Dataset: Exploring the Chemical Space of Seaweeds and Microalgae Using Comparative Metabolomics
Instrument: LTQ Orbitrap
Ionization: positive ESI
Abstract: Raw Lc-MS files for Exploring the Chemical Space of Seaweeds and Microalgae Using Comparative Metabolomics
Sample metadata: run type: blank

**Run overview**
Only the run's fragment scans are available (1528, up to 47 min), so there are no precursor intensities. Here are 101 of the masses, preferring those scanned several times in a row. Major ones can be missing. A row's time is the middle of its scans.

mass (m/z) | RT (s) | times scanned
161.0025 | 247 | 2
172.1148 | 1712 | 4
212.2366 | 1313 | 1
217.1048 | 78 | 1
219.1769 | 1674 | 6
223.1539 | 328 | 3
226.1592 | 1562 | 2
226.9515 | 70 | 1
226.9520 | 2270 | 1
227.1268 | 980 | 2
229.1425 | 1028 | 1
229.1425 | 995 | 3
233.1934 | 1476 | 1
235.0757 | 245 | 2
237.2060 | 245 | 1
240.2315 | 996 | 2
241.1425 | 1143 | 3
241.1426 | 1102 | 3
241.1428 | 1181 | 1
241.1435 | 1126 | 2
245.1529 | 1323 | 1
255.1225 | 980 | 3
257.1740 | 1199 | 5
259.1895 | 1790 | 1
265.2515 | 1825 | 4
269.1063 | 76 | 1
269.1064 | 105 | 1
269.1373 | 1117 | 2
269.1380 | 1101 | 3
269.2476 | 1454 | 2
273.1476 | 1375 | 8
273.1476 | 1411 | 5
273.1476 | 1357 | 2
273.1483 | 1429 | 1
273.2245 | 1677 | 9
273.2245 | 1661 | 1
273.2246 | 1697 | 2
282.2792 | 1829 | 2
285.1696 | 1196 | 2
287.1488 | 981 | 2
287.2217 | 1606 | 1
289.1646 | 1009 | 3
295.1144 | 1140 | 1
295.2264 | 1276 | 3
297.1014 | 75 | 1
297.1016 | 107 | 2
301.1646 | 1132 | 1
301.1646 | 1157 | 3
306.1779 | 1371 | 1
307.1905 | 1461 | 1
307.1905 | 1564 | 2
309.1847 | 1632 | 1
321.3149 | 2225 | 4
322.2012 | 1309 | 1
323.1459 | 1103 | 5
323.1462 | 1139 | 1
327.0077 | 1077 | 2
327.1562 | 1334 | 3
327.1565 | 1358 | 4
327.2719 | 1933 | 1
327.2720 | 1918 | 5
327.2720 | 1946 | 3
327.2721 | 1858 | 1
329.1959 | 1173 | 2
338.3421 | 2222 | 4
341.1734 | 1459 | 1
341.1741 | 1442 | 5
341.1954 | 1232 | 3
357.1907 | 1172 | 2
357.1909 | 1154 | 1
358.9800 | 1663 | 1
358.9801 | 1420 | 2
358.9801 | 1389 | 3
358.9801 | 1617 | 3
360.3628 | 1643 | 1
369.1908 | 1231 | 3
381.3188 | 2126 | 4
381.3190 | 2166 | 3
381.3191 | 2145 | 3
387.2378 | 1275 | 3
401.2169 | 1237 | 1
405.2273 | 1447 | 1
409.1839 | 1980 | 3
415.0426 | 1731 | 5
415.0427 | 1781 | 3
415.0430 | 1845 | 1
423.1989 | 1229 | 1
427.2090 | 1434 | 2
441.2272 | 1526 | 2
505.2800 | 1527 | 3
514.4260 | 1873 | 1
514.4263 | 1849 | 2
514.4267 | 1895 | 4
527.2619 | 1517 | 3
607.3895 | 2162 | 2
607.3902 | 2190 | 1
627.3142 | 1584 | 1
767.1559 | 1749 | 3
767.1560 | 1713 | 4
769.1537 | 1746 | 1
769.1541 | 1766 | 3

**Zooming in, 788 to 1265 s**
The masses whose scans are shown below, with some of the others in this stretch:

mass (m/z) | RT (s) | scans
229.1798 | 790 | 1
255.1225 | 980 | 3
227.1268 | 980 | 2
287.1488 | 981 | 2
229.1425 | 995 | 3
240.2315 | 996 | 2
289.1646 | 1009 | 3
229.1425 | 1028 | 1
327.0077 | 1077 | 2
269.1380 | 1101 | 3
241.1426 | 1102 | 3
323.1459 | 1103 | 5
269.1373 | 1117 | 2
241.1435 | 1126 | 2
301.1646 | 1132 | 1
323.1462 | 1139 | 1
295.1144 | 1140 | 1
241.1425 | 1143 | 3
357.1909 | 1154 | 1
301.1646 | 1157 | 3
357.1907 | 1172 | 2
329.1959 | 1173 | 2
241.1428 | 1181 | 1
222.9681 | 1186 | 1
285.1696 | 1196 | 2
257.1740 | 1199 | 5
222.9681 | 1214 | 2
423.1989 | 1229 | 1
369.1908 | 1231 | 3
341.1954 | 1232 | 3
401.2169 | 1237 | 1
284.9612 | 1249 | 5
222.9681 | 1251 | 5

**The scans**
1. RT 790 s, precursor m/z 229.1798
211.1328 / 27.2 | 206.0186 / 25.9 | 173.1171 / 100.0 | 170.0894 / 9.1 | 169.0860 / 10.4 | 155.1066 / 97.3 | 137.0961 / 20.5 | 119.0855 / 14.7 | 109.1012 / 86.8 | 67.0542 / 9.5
Fragment formulas: 173.1171 C9H17O3+, 155.1066 C9H15O2+. Ion formula probably C13H25O3+. (p = 0.86)

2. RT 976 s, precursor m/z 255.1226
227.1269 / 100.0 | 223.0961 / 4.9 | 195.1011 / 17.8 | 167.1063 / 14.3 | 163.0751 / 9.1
Peaks explained: 227.1269 C12H19O4+, 167.1063 C10H15O2+. Ion C13H19O5+, likely [M+H]+ of C13H18O5; structure open. (p = 0.75)

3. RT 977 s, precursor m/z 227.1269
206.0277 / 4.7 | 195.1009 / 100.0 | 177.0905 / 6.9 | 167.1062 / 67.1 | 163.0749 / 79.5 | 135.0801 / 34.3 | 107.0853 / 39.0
Fragment formulas: 167.1062 C10H15O2+, 163.0749 C10H11O2+. Ion C12H19O4+, likely [M+H]+ of C12H18O4; structure open. (p = 0.81).
Ranked candidates for C12H18O4 [M+H]+:
  COC(=O)C1CC(C)=C(C)CC1C(=O)OC, p=16%
  COC(=O)C1C2CCC(C2)C1(C)C(=O)OC, p=3%
  something else, p=81%

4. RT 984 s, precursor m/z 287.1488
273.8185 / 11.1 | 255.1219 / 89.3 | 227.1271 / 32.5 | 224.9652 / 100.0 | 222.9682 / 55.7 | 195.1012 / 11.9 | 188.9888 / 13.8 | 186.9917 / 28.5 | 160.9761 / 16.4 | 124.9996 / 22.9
Mass differences fit CH4O to 255.1219, C2H4O2 to 227.1271.

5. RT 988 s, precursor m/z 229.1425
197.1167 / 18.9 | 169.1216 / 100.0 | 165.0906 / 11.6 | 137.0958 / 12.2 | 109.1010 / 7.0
Fragments: 197.1167 C11H17O3+, 169.1216 C10H17O2+, 165.0906 C10H13O2+, 137.0958 C9H13O+. Ion C12H21O4+, likely [M+H]+ of C12H20O4; structure open. (p = 0.77)

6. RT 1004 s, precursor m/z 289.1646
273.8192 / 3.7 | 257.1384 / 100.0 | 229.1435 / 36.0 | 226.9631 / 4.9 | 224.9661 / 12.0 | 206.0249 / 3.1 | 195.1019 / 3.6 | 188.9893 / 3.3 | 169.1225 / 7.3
Assigned ions: 257.1384 C13H21O5+, 229.1435 C12H21O4+, 169.1225 C10H17O2+. Ion C14H25O6+, likely [M+H]+ of C14H24O6; structure open. (p = 0.94)

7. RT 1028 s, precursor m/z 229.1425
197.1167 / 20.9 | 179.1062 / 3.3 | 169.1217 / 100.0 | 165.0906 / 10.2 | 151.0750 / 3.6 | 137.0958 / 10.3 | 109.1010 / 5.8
Assigned product ions: 197.1167 C11H17O3+, 169.1217 C10H17O2+. Ion C12H21O4+, likely [M+H]+ of C12H20O4; structure open. (p = 0.77)

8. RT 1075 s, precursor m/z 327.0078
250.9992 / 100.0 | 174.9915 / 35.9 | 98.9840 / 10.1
Ion C9H19Cl3O4P+, likely [M+H]+ of C9H18Cl3O4P; structure open. (p = 0.73) Class: Organic phosphoric acids and derivatives.

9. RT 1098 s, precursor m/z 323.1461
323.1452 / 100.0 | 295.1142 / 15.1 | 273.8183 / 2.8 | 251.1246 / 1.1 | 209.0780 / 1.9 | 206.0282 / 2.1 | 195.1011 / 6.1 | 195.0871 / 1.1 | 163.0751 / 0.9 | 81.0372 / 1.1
Mass differences fit C2H4 to 295.1142.

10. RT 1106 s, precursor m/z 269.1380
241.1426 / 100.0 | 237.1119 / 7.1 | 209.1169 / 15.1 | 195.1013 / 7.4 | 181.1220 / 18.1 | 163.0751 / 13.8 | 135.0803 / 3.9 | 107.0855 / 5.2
Mass differences fit CO to 241.1426, C2H4O2 to 209.1169. Small ions: 107.0855 C8H11+.

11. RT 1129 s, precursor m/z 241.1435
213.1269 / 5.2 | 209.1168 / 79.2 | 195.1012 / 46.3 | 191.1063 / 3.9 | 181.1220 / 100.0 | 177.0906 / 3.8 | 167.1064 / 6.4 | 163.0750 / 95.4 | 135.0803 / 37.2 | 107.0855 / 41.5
Composition C13H21O4+; not identified further. A better scan would help confirm this. (p = 0.97)

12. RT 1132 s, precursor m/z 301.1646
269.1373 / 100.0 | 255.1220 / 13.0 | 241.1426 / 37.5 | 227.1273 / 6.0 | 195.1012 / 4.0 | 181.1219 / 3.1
Assigned product ions: 269.1373 C14H21O5+, 241.1426 C13H21O4+. Ion C15H25O6+, likely [M+H]+ of C15H24O6; structure open. (p = 0.86)

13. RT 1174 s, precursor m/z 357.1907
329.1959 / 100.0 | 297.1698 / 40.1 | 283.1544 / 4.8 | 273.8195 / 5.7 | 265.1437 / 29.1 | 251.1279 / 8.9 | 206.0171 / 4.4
Formula candidates: C18H29O7+, score 0.89. Top candidate: [M+H]+ of C18H28O7. If C18H29O7+: assigned product ions: 329.1959 C17H29O6+, 297.1698 C16H25O5+, 265.1437 C15H21O4+. Mass differences fit CO to 329.1959, C2H4O2 to 297.1698.

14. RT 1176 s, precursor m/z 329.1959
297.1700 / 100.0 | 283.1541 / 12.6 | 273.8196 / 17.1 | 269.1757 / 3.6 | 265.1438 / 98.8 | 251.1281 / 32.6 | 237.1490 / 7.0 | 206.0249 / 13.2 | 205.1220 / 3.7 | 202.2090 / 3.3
Assigned ions: 297.1700 C16H25O5+, 283.1541 C15H23O5+, 265.1438 C15H21O4+, 251.1281 C14H19O4+. Ion C17H29O6+, likely [M+H]+ of C17H28O6; structure open. (p = 0.96)

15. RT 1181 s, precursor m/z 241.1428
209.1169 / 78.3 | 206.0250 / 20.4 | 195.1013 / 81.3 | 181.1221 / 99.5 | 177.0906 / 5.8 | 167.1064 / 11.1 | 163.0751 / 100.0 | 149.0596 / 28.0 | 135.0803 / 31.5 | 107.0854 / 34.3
Mass differences fit CH4O to 209.1169, C2H4O2 to 181.1221. Small ions: 135.0803 C9H11O+, 107.0854 C8H11+.

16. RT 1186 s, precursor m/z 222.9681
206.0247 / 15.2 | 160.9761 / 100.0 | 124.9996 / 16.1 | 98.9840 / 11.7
Composition C4H10Cl2O4P+; not identified further. Possibly formed in the source. (p = 0.98)

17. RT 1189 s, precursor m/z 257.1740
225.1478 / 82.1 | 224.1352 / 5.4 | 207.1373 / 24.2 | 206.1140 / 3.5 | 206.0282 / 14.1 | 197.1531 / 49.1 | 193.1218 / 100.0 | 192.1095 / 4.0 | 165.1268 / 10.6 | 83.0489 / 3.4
Assigned ions: 225.1478 C13H21O3+, 207.1373 C13H19O2+, 197.1531 C12H21O2+, 193.1218 C12H17O2+, 165.1268 C11H17O+. Ion formula probably C14H25O4+. (p = 0.62)

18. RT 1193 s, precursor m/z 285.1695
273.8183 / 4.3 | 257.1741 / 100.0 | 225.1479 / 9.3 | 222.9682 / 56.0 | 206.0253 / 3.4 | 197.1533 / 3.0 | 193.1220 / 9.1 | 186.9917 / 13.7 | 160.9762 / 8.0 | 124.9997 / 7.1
Ion formula probably C15H25O5+. This spectrum alone may not be enough to confirm it. (p = 0.68).
Ranked candidates for C15H24O5 [M+H]+:
  Dihydroartemisinin, CC1CCC2C(C)C(O)OC3OC4(C)CCC1C32OO4, p=23%
  something else, p=77%

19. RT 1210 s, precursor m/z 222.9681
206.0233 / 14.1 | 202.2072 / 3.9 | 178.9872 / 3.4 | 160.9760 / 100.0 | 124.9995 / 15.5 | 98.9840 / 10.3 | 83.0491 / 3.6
Composition C4H10Cl2O4P+; not identified further. Possibly formed in the source. (p = 0.98)

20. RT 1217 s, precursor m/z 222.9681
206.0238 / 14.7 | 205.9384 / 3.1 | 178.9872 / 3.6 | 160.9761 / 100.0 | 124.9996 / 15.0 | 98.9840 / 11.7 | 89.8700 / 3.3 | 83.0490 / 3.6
Composition C4H10Cl2O4P+; not identified further. Possibly formed in the source. (p = 0.98)

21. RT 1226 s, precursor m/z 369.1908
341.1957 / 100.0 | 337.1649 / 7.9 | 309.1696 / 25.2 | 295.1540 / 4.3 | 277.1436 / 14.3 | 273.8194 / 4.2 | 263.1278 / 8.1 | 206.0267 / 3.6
Assigned product ions: 341.1957 C18H29O6+, 337.1649 C18H25O6+, 309.1696 C17H25O5+, 295.1540 C16H23O5+, 277.1436 C16H21O4+, 263.1278 C15H19O4+. Ion formula probably C19H29O7+. (p = 0.81)

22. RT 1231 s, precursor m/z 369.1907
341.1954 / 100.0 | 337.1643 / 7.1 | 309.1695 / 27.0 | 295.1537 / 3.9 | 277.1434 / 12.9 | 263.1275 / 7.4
Fragment formulas: 341.1954 C18H29O6+, 337.1643 C18H25O6+, 309.1695 C17H25O5+, 277.1434 C16H21O4+, 263.1275 C15H19O4+. Ion formula probably C19H29O7+. (p = 0.81)

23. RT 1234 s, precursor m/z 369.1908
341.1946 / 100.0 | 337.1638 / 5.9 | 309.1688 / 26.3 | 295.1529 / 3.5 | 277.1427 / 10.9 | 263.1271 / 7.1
Assigned ions: 337.1638 C18H25O6+, 309.1688 C17H25O5+, 277.1427 C16H21O4+, 263.1271 C15H19O4+. Ion formula probably C19H29O7+.

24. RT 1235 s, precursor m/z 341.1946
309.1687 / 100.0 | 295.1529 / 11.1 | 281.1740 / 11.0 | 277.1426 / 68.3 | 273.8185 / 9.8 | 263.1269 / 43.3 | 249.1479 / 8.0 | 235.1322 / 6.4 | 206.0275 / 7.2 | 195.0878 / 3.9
Mass differences fit CH4O to 309.1687, C2H6O to 295.1529, C2H4O2 to 281.1740.

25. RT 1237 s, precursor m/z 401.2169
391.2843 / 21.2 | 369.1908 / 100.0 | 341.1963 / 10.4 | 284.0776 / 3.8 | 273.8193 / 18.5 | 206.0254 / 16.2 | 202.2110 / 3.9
Formula candidates: C20H33O8+, score 0.09. Mass differences fit CH4O to 369.1908, C2H4O2 to 341.1963.

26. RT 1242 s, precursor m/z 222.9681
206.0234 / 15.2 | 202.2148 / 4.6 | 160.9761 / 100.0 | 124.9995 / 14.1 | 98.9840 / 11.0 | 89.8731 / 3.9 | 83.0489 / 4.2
Composition C4H10Cl2O4P+; not identified further. Possibly formed in the source. (p = 0.98)

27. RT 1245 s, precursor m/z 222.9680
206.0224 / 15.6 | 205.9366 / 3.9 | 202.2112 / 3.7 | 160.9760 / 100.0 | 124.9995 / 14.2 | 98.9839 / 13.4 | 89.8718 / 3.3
Composition C4H10Cl2O4P+; not identified further. Possibly formed in the source. (p = 0.98)

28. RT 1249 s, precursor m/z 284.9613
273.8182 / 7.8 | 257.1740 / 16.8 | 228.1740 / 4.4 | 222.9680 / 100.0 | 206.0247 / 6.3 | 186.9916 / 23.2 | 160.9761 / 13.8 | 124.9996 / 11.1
Putatively Tris(2-chloroethyl) phosphate (C6H12Cl3O4P, [M+H]+): O=P(OCCCl)(OCCCl)OCCCl. (Organic acids and derivatives / Organic phosphoric acids and derivatives)

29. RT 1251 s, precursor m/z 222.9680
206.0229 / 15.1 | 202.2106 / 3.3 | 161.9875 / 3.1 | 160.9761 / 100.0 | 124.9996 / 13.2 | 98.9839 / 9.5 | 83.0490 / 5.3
Composition C4H10Cl2O4P+; not identified further. Possibly formed in the source. (p = 0.98)

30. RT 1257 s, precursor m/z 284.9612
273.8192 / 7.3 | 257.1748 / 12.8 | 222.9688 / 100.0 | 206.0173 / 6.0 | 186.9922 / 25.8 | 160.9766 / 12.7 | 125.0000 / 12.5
Tris(2-chloroethyl) phosphate, C6H12Cl3O4P, [M+H]+, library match (level 2). SMILES O=P(OCCCl)(OCCCl)OCCCl. Compound class: Organic acids and derivatives / Organic phosphoric acids and derivatives.

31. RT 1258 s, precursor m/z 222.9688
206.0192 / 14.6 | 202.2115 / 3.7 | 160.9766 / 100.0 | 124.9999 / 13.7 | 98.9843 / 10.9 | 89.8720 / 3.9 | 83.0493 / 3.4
Composition C4H10Cl2O4P+; not identified further. Possibly formed in the source.

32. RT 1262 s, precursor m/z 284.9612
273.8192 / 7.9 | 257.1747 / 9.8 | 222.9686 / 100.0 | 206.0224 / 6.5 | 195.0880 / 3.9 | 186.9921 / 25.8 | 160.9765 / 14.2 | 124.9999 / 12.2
Putatively Tris(2-chloroethyl) phosphate (C6H12Cl3O4P, [M+H]+): O=P(OCCCl)(OCCCl)OCCCl. Class: Organic acids and derivatives / Organic phosphoric acids and derivatives.

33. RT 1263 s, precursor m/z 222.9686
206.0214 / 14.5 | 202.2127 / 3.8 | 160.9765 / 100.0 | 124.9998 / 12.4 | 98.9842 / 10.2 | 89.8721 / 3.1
Composition C4H10Cl2O4P+; not identified further. Possibly formed in the source. (p = 0.95)

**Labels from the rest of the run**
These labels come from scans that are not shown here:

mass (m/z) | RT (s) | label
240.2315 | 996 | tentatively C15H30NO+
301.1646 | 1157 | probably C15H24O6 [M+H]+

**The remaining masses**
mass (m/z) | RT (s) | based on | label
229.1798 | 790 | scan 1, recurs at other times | tentatively C13H25O3+ (perhaps background, or a peak's tail)
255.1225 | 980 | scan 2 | probably C13H18O5 [M+H]+
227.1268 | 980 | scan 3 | probably C12H18O4 [M+H]+
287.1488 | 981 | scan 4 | unknown
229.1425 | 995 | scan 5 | probably C12H20O4 [M+H]+
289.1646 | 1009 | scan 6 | probably C14H24O6 [M+H]+
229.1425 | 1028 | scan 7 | probably C12H20O4 [M+H]+
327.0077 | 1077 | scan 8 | probably C9H18Cl3O4P [M+H]+
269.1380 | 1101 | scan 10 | unknown
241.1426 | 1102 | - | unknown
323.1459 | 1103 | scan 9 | unknown
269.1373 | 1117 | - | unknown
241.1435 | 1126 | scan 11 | probably C13H21O4+
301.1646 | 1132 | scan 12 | probably C15H24O6 [M+H]+
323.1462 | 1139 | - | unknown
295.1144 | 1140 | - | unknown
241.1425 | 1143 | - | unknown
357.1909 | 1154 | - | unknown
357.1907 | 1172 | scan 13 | unknown
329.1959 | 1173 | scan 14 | probably C17H28O6 [M+H]+
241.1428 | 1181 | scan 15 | unknown
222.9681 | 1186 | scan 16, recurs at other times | probably C4H10Cl2O4P+ (perhaps background, or a peak's tail)
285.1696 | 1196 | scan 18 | tentatively C15H25O5+
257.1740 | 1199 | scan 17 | tentatively C14H25O4+
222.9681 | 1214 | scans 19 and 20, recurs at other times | probably C4H10Cl2O4P+ (perhaps background, or a peak's tail)
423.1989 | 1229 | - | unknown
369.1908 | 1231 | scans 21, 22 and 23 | tentatively C19H29O7+
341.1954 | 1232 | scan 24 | unknown
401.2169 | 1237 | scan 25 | unknown
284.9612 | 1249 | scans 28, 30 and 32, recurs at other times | putatively Tris(2-chloroethyl) phosphate, C6H12Cl3O4P [M+H]+, usually a lab contaminant (perhaps background, or a peak's tail)
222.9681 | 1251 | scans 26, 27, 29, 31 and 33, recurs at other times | probably C4H10Cl2O4P+ (perhaps background, or a peak's tail)